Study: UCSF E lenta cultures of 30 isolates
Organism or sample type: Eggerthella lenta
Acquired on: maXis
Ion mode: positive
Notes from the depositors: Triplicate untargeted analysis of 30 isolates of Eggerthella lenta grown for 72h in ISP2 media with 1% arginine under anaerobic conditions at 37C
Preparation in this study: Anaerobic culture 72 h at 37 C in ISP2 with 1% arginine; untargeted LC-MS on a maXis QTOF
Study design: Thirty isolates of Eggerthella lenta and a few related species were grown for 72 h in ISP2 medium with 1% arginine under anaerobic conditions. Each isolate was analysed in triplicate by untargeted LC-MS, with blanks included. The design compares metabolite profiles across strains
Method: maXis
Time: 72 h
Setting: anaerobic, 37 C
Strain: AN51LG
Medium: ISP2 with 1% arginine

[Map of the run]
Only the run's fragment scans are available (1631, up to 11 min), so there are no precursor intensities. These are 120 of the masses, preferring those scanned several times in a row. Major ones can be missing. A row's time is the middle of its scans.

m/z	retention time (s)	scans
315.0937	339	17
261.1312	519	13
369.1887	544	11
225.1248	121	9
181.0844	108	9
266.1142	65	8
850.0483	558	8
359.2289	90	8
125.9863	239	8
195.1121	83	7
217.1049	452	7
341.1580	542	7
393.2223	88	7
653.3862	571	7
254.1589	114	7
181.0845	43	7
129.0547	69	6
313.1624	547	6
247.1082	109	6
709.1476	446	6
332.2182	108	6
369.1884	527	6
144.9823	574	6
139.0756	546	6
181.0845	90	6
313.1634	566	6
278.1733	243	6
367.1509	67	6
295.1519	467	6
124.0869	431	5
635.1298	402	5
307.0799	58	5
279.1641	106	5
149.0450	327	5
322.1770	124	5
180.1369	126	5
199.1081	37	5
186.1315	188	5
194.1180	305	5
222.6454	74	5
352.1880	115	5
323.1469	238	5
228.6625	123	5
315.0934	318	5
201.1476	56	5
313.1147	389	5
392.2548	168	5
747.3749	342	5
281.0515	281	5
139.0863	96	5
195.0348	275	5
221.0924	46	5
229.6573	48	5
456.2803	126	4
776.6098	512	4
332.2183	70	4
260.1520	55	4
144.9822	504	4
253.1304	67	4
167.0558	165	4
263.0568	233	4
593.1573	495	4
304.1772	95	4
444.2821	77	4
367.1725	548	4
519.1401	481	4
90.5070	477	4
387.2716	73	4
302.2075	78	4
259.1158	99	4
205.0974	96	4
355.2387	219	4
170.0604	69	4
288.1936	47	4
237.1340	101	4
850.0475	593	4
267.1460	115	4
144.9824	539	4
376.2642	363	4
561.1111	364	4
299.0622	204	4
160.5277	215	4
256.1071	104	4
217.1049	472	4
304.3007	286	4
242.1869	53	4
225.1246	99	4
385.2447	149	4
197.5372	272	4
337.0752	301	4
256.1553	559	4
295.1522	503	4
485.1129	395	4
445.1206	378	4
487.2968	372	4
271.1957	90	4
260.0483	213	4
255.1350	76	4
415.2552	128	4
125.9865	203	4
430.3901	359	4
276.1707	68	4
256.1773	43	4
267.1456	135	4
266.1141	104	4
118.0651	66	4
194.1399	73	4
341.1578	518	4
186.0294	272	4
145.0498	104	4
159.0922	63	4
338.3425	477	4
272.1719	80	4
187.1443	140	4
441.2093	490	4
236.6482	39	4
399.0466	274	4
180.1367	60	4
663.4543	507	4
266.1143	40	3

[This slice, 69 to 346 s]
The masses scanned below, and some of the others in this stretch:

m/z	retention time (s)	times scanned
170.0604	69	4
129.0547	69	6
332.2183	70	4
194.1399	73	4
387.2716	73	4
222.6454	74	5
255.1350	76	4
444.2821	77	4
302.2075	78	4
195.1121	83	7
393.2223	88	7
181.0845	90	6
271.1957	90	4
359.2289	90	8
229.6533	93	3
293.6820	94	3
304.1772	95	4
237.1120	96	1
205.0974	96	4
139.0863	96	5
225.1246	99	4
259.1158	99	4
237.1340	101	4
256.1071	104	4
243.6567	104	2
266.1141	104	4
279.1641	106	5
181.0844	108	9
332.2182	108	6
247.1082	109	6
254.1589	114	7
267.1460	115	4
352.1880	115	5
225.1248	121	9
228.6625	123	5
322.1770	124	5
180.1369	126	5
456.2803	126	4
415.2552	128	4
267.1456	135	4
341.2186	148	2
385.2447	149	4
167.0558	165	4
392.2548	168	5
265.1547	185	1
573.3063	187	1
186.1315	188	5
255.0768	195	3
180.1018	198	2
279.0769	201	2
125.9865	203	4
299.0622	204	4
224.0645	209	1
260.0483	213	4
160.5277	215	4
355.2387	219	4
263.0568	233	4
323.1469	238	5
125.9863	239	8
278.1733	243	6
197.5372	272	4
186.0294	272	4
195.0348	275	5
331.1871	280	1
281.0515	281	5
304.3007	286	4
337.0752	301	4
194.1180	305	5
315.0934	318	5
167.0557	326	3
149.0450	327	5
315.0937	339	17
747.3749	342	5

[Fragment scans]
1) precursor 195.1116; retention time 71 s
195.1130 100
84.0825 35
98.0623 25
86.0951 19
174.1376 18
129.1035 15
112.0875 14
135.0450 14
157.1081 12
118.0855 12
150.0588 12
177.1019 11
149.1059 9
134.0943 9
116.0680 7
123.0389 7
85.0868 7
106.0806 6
Possibly a dimer of the ion at 98.0623. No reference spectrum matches. Formula: undetermined. Mass differences fit H2O to 177.1019, CH2O2 to 149.1059. Fragments with one fitting formula: 129.1035 C6H13N2O+, 118.0855 C5H12NO2+.

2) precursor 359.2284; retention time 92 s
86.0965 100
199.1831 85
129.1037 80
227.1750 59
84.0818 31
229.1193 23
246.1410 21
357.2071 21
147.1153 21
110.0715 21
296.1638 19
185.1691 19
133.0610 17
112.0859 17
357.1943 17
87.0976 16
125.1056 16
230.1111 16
Tentative composition C16H31N4O5+.

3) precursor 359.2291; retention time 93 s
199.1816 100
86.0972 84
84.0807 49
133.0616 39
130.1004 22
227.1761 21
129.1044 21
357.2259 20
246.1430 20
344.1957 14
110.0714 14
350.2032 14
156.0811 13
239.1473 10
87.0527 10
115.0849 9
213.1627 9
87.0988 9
Tentative composition C16H31N4O5+.
Candidates for C16H30N4O5 [M+H]+, with the chance of each:
  Ile-Leu-Asn, CCC(C)C(N)C(=O)NC(CC(C)C)C(=O)NC(CC(N)=O)C(=O)O 14%
  Ile-Ile-Asn, CCC(C)C(N)C(=O)NC(C(=O)NC(CC(N)=O)C(=O)O)C(C)CC 12%
  Leu-Ile-Asn, CCC(C)C(NC(=O)C(N)CC(C)C)C(=O)NC(CC(N)=O)C(=O)O 10%
  Leu-Leu-Asn, CC(C)CC(N)C(=O)NC(CC(C)C)C(=O)NC(CC(N)=O)C(=O)O 4%
  none of these 60%
Peak formulas, by exact mass:
  227.1761 C12H23N2O2+
  199.1816 C11H23N2O+
  156.0811 C11H10N+
  133.0616 C4H9N2O3+
  110.0714 C5H8N3+
  86.0972 C5H12N+
  84.0807 C5H10N+

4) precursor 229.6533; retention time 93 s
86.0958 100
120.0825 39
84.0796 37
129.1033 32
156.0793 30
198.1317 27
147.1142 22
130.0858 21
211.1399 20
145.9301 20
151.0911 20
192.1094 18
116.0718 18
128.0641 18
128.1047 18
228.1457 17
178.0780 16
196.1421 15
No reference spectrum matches. Formula: undetermined.

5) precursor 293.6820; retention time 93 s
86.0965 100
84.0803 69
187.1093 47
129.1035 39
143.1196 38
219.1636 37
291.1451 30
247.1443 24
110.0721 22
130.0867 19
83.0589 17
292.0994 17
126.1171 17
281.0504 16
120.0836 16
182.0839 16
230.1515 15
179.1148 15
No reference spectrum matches. Formula: undetermined. Fragments with one fitting formula: 86.0965 C5H12N+, 84.0803 C5H10N+. Commonly read as 86.0965 (leucine or isoleucine immonium), 84.0803 (lysine or pipecolate immonium), though other structures fit.

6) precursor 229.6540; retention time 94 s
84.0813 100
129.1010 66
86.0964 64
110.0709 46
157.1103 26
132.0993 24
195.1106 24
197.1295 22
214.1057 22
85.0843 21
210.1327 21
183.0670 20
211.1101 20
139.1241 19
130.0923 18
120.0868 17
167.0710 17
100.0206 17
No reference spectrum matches. Formula: undetermined.

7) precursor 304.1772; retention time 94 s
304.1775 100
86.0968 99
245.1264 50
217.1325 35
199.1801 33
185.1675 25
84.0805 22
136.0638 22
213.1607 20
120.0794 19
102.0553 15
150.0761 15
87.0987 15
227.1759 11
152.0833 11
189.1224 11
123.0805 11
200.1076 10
[M+H]+ of C15H21N5O2; a weak lead is N=C(N)NCCCC1NC(=O)C(Cc2ccccc2)NC1=O or something close to it. A better scan would help confirm this.
Peak formulas, by exact mass:
  304.1775 C15H22N5O2+ (precursor)
  245.1264 C12H15N5O+•
  217.1325 C11H15N5+•
  200.1076 C13H14NO+
  152.0833 C9H12O2+•
  136.0638 C7H8N2O+•
  123.0805 C8H11O+
  102.0553 C4H8NO2+
  86.0968 C5H12N+
  84.0805 C5H10N+

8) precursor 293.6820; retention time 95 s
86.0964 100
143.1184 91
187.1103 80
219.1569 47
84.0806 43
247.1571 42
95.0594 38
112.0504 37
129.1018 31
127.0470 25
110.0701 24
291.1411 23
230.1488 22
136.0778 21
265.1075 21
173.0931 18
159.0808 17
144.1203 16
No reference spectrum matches. Formula: undetermined. Fragments with one fitting formula: 86.0964 C5H12N+, 84.0806 C5H10N+. Commonly read as 86.0964 (leucine or isoleucine immonium), 84.0806 (lysine or pipecolate immonium), though other structures fit.

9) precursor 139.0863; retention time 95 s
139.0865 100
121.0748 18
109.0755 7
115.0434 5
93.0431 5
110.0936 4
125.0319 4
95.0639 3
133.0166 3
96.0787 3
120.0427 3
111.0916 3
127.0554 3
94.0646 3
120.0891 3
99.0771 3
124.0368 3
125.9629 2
Composition C7H11N2O+; not identified further. A better scan would help confirm this.

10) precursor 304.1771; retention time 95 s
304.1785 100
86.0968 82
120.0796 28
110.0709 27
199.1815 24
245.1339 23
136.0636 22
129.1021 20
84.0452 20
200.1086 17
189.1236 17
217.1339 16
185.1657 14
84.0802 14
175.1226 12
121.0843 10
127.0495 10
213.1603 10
[M+H]+ of C15H21N5O2; a weak lead is N=C(N)NCCCC1NC(=O)C(Cc2ccccc2)NC1=O or something close to it. Class: Carboxylic acids and derivatives. A better scan would help confirm this.
Peak formulas, by exact mass:
  304.1785 C15H22N5O2+ (precursor)
  217.1339 C13H17N2O+ loss of C2H5N3O
  200.1086 C13H14NO+
  175.1226 C11H15N2+
  136.0636 C7H8N2O+•
  129.1021 C6H13N2O+
  110.0709 C5H8N3+
  86.0968 C5H12N+
  84.0802 C5H10N+
  84.0452 C4H6NO+

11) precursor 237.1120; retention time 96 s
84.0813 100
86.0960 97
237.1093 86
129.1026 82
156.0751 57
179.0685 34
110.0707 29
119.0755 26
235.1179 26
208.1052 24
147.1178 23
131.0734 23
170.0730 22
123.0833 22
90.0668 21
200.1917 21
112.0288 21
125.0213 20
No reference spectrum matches. Formula: undetermined. Fragments with one fitting formula: 147.1178 C11H15+, 110.0707 C5H8N3+, 86.0960 C5H12N+, 84.0813 C5H10N+. Commonly read as 110.0707 (histidine immonium), 86.0960 (leucine or isoleucine immonium), 84.0813 (lysine or pipecolate immonium), though other structures fit.

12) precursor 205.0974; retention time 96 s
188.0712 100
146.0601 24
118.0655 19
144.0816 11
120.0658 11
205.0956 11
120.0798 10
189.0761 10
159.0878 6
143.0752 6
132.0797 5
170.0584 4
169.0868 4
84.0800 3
Likely Tryptophan, NC(Cc1c[nH]c2ccccc12)C(=O)O (C11H12N2O2, [M+H]+). Class: Indoles and derivatives. A better scan would help confirm this.
Candidates for C11H12N2O2 [M+H]+, with the chance of each:
  Tryptophan, NC(Cc1c[nH]c2ccccc12)C(=O)O 81%
  none of these 19%
Peak formulas, by exact mass:
  205.0956 C11H13N2O2+ (precursor)
  188.0712 C11H10NO2+ loss of NH3
  146.0601 C9H8NO+ loss of C2H5NO
  144.0816 C10H10N+ loss of CH3NO2
  118.0655 C8H8N+ loss of C3H5NO2

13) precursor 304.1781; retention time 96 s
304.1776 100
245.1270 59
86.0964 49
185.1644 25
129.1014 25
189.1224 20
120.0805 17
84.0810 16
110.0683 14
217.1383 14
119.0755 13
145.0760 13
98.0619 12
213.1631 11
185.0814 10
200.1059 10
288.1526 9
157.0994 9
Tentative composition C15H22N5O2+.
Candidates for C15H21N5O2 [M+H]+, with the chance of each:
  N=C(N)NCCCC1NC(=O)C(Cc2ccccc2)NC1=O 44%
  none of these 56%
Peak formulas, by exact mass:
  304.1776 C15H22N5O2+ (precursor)
  245.1270 C12H15N5O+•
  200.1059 C11H12N4+•
  185.0814 C10H9N4+
  145.0760 C9H9N2+
  120.0805 C8H10N+
  86.0964 C5H12N+
  84.0810 C5H10N+

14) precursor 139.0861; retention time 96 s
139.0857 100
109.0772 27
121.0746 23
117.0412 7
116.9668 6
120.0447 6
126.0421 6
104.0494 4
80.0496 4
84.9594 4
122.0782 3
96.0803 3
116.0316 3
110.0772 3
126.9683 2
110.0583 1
Composition C7H11N2O+; not identified further. A better scan would help confirm this.

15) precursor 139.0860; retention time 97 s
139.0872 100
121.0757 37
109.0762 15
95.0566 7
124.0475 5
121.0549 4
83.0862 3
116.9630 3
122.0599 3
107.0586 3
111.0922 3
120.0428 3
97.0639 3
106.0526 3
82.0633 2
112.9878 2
Tentative composition C7H11N2O+.
Peak formulas, by exact mass:
  139.0872 C7H11N2O+ (precursor)
  122.0599 C7H8NO+ loss of NH3
  121.0757 C7H9N2+ loss of H2O
  111.0922 C6H11N2+ loss of CO
  109.0762 C6H9N2+ loss of CH2O
  83.0862 C6H11+ loss of CN2O

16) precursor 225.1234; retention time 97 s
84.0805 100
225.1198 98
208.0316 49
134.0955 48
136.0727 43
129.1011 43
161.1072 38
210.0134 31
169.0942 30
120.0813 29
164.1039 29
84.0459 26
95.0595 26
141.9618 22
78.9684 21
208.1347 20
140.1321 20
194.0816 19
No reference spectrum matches. Formula: undetermined. Mass differences fit CH5N to 194.0816, CH2O2 + H2O to 161.1072. Fragments with one fitting formula: 161.1072 C10H13N2+, 120.0813 C8H10N+, 84.0805 C5H10N+. Commonly read as 120.0813 (phenylalanine immonium), 84.0805 (lysine or pipecolate immonium), though other structures fit.

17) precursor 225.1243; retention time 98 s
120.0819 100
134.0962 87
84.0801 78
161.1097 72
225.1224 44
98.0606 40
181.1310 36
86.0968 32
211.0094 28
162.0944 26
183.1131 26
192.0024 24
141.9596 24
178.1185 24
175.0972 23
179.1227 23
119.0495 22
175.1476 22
Tentative composition C11H17N2O3+.

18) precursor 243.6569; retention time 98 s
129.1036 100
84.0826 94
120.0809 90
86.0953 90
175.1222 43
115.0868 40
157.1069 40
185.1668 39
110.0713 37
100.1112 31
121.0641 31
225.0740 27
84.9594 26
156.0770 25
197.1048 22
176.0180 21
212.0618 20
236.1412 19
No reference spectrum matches. Formula: undetermined.

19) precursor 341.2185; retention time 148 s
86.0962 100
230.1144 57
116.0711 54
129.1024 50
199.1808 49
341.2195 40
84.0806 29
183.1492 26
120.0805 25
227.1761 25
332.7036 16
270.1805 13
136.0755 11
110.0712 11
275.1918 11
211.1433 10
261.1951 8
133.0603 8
Composition C16H29N4O4+; not identified further. Another ion of the same compound would help confirm this.
Peak formulas, by exact mass:
  341.2195 C16H29N4O4+ (precursor)
  270.1805 C13H24N3O3+ loss of C3H5NO
  230.1144 C9H16N3O4+
  227.1761 C12H23N2O2+
  211.1433 C11H19N2O2+
  199.1808 C11H23N2O+
  183.1492 C10H19N2O+
  136.0755 C8H10NO+
  133.0603 C4H9N2O3+
  129.1024 C6H13N2O+
  120.0805 C8H10N+
  116.0711 C5H10NO2+
  110.0712 C5H8N3+
  86.0962 C5H12N+
  84.0806 C5H10N+

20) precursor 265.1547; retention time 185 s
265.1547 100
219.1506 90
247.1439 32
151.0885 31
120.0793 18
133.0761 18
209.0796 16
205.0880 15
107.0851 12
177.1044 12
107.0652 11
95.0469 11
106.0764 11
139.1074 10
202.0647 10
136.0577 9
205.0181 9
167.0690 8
Composition C14H21N2O3+; not identified further.
Peak formulas, by exact mass:
  265.1547 C14H21N2O3+ (precursor)
  247.1439 C14H19N2O2+ loss of H2O
  219.1506 C13H19N2O+ loss of CH2O2
  133.0761 C8H9N2+
  107.0851 C8H11+

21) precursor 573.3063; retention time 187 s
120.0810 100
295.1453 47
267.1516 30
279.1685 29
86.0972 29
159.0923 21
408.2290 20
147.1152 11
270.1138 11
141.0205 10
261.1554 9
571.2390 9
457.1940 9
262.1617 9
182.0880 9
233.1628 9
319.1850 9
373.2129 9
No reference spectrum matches. Formula: undetermined. Fragments with one fitting formula: 120.0810 C8H10N+, 86.0972 C5H12N+. Commonly read as 120.0810 (phenylalanine immonium), 86.0972 (leucine or isoleucine immonium), though other structures fit.

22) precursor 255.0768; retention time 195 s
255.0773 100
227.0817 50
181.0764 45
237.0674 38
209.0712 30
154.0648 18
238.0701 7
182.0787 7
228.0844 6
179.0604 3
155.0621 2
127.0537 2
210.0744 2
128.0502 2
Ion C14H11N2O3+, likely [M+H]+ of C14H10N2O3; structure open.
Candidates for C14H10N2O3 [M+H]+, with the chance of each:
  9H-Pyrido(3,4-b)indole-3-carboxylic acid, 1-acetyl-, CC(=O)c1nc(C(=O)O)cc2c1[nH]c1ccccc12 15%
  O=C(O)c1cc2c([nH]c3ccccc32)c(C=CO)n1 (in silico) 10%
  none of these 75%
Peak formulas, by exact mass:
  255.0773 C14H11N2O3+ (precursor)
  237.0674 C14H9N2O2+ loss of H2O
  227.0817 C13H11N2O2+ loss of CO
  209.0712 C13H9N2O+ loss of CH2O2
  181.0764 C12H9N2+ loss of C2H2O3
  179.0604 C12H7N2+ loss of C2H4O3
  154.0648 C11H8N+
  127.0537 C10H7+

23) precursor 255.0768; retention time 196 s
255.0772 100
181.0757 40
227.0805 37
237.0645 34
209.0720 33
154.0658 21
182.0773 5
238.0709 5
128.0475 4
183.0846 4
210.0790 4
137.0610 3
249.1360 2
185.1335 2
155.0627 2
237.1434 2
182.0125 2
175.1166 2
Ion C14H11N2O3+, likely [M+H]+ of C14H10N2O3; structure open.
Candidates for C14H10N2O3 [M+H]+, with the chance of each:
  9H-Pyrido(3,4-b)indole-3-carboxylic acid, 1-acetyl-, CC(=O)c1nc(C(=O)O)cc2c1[nH]c1ccccc12 9%
  O=C(O)c1cc2c([nH]c3ccccc32)c(C=CO)n1 (in silico) 8%
  none of these 83%
Peak formulas, by exact mass:
  255.0772 C14H11N2O3+ (precursor)
  227.0805 C13H11N2O2+ loss of CO
  209.0720 C13H9N2O+ loss of CH2O2
  181.0757 C12H9N2+ loss of C2H2O3
  154.0658 C11H8N+

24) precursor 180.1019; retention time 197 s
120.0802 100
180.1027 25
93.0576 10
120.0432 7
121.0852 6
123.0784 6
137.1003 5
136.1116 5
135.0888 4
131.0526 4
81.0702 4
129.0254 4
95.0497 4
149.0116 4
Ion C10H14NO2+, likely [M+H]+ of C10H13NO2; structure open.
Candidates for C10H13NO2 [M+H]+, with the chance of each:
  Methyl l-phenylalaninate, COC(=O)C(N)Cc1ccccc1 22%
  none of these 78%
Peak formulas, by exact mass:
  180.1027 C10H14NO2+ (precursor)
  136.1116 C9H14N+ loss of CO2
  120.0802 C8H10N+ loss of C2H4O2

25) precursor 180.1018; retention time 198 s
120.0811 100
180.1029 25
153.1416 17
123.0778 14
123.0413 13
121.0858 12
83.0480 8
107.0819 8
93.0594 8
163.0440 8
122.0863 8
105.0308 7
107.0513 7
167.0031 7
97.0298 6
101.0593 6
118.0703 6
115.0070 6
Ion C10H14NO2+, likely [M+H]+ of C10H13NO2; structure open.
Candidates for C10H13NO2 [M+H]+, with the chance of each:
  Methyl l-phenylalaninate, COC(=O)C(N)Cc1ccccc1 23%
  none of these 77%
Peak formulas, by exact mass:
  180.1029 C10H14NO2+ (precursor)
  120.0811 C8H10N+ loss of C2H4O2
  101.0593 C5H9O2+ loss of C5H5N

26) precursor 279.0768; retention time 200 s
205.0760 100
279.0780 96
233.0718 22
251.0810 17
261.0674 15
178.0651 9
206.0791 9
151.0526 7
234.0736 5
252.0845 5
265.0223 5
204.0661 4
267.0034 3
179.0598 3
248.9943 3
Ion C16H11N2O3+, likely [M+H]+ of C16H10N2O3; structure open.
Candidates for C16H10N2O3 [M+H]+, with the chance of each:
  1-(furan-3-yl)-9H-pyrido[3,4-b]indole-3-carboxylic acid, O=C(O)c1cc2c([nH]c3ccccc32)c(-c2ccoc2)n1 16%
  Dehydroxymethylflazine, O=C(O)c1cc2c([nH]c3ccccc32)c(-c2ccco2)n1 15%
  none of these 69%
Peak formulas, by exact mass:
  279.0780 C16H11N2O3+ (precursor)
  261.0674 C16H9N2O2+ loss of H2O
  251.0810 C15H11N2O2+ loss of CO
  233.0718 C15H9N2O+ loss of CH2O2
  205.0760 C14H9N2+ loss of C2H2O3
  178.0651 C13H8N+

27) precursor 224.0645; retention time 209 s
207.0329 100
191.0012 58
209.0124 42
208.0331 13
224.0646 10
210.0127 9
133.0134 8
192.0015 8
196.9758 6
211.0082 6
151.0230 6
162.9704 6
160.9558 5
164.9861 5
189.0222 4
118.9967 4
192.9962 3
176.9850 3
Reads as metal adduct ion.

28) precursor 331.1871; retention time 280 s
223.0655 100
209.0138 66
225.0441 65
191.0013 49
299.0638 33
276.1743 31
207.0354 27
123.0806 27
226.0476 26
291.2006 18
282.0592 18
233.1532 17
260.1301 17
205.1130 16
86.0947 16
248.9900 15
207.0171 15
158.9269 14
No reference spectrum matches. Formula: undetermined.

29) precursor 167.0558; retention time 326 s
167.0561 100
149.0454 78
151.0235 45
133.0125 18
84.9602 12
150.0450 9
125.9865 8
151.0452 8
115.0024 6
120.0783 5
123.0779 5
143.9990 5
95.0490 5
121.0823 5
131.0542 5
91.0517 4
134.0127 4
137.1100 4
Composition C5H11O6+; not identified further. Another ion of the same compound would help confirm this.
Peak formulas, by exact mass:
  167.0561 C5H11O6+ (precursor)
  151.0235 C4H7O6+ loss of CH4
  149.0454 C5H9O5+ loss of H2O
  133.0125 C4H5O5+
  115.0024 C4H3O4+

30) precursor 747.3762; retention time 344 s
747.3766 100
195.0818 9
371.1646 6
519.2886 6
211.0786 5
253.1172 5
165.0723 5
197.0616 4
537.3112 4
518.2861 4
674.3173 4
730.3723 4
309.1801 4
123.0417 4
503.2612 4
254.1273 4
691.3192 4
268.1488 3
Level 4: C42H47FN8O4 | [M+H]+.
Peak formulas, by exact mass:
  747.3766 C42H48FN8O4+ (precursor)
  730.3723 C42H47FN8O3+•
  691.3192 C38H40FN8O4+ loss of C4H8
  674.3173 C40H41FN5O4+ loss of C2H7N3
  268.1488 C18H19FN+
  254.1273 C7H17FN5O4+
  211.0786 C14H10FN+•
  197.0616 C10H10FO3+
  165.0723 C10H10FO+

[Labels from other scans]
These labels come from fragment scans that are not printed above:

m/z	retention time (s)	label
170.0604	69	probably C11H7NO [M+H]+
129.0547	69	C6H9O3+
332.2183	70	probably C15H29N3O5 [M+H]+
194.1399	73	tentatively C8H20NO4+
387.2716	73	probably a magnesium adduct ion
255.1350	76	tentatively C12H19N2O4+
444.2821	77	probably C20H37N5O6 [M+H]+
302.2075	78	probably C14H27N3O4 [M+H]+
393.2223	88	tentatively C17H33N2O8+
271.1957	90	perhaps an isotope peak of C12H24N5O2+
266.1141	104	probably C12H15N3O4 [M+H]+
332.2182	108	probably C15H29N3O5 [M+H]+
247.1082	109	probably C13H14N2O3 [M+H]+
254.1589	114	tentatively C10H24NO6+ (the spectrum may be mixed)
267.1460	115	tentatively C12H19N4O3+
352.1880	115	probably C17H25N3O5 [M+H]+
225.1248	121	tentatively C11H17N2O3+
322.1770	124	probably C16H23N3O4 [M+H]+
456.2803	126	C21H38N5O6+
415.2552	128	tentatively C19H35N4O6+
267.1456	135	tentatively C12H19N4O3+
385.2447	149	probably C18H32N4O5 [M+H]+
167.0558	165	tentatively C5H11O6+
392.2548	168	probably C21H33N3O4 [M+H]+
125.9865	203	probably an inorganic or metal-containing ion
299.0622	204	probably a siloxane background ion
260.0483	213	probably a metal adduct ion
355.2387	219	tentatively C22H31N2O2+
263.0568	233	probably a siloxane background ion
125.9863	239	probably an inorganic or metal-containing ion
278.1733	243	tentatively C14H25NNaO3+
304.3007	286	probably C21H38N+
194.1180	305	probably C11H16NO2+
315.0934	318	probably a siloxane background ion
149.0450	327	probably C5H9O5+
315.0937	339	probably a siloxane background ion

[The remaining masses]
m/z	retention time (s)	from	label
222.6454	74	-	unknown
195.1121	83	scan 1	unknown
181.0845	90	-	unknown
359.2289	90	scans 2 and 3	tentatively C16H31N4O5+
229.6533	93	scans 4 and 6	unknown
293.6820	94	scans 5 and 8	unknown
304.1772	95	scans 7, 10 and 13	tentatively N=C(N)NCCCC1NC(=O)C(Cc2ccccc2)NC1=O or an isomer, C15H21N5O2 [M+H]+
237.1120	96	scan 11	unknown
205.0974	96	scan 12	likely Tryptophan, C11H12N2O2 [M+H]+
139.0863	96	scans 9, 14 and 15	probably C7H11N2O+
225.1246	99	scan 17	tentatively C11H17N2O3+
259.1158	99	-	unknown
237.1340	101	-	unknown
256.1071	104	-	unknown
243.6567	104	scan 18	unknown
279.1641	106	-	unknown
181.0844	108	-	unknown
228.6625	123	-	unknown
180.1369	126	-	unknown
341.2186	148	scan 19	probably C16H29N4O4+
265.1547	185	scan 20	C14H21N2O3+
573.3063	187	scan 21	unknown
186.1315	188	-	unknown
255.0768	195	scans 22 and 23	probably C14H10N2O3 [M+H]+
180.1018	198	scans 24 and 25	probably C10H13NO2 [M+H]+
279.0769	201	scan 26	probably C16H10N2O3 [M+H]+
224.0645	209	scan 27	probably a metal adduct ion
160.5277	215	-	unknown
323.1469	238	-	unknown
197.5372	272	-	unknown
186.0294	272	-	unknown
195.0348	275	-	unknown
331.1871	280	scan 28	unknown
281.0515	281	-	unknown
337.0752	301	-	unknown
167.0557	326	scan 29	probably C5H11O6+
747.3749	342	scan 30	probably C42H47FN8O4 [M+H]+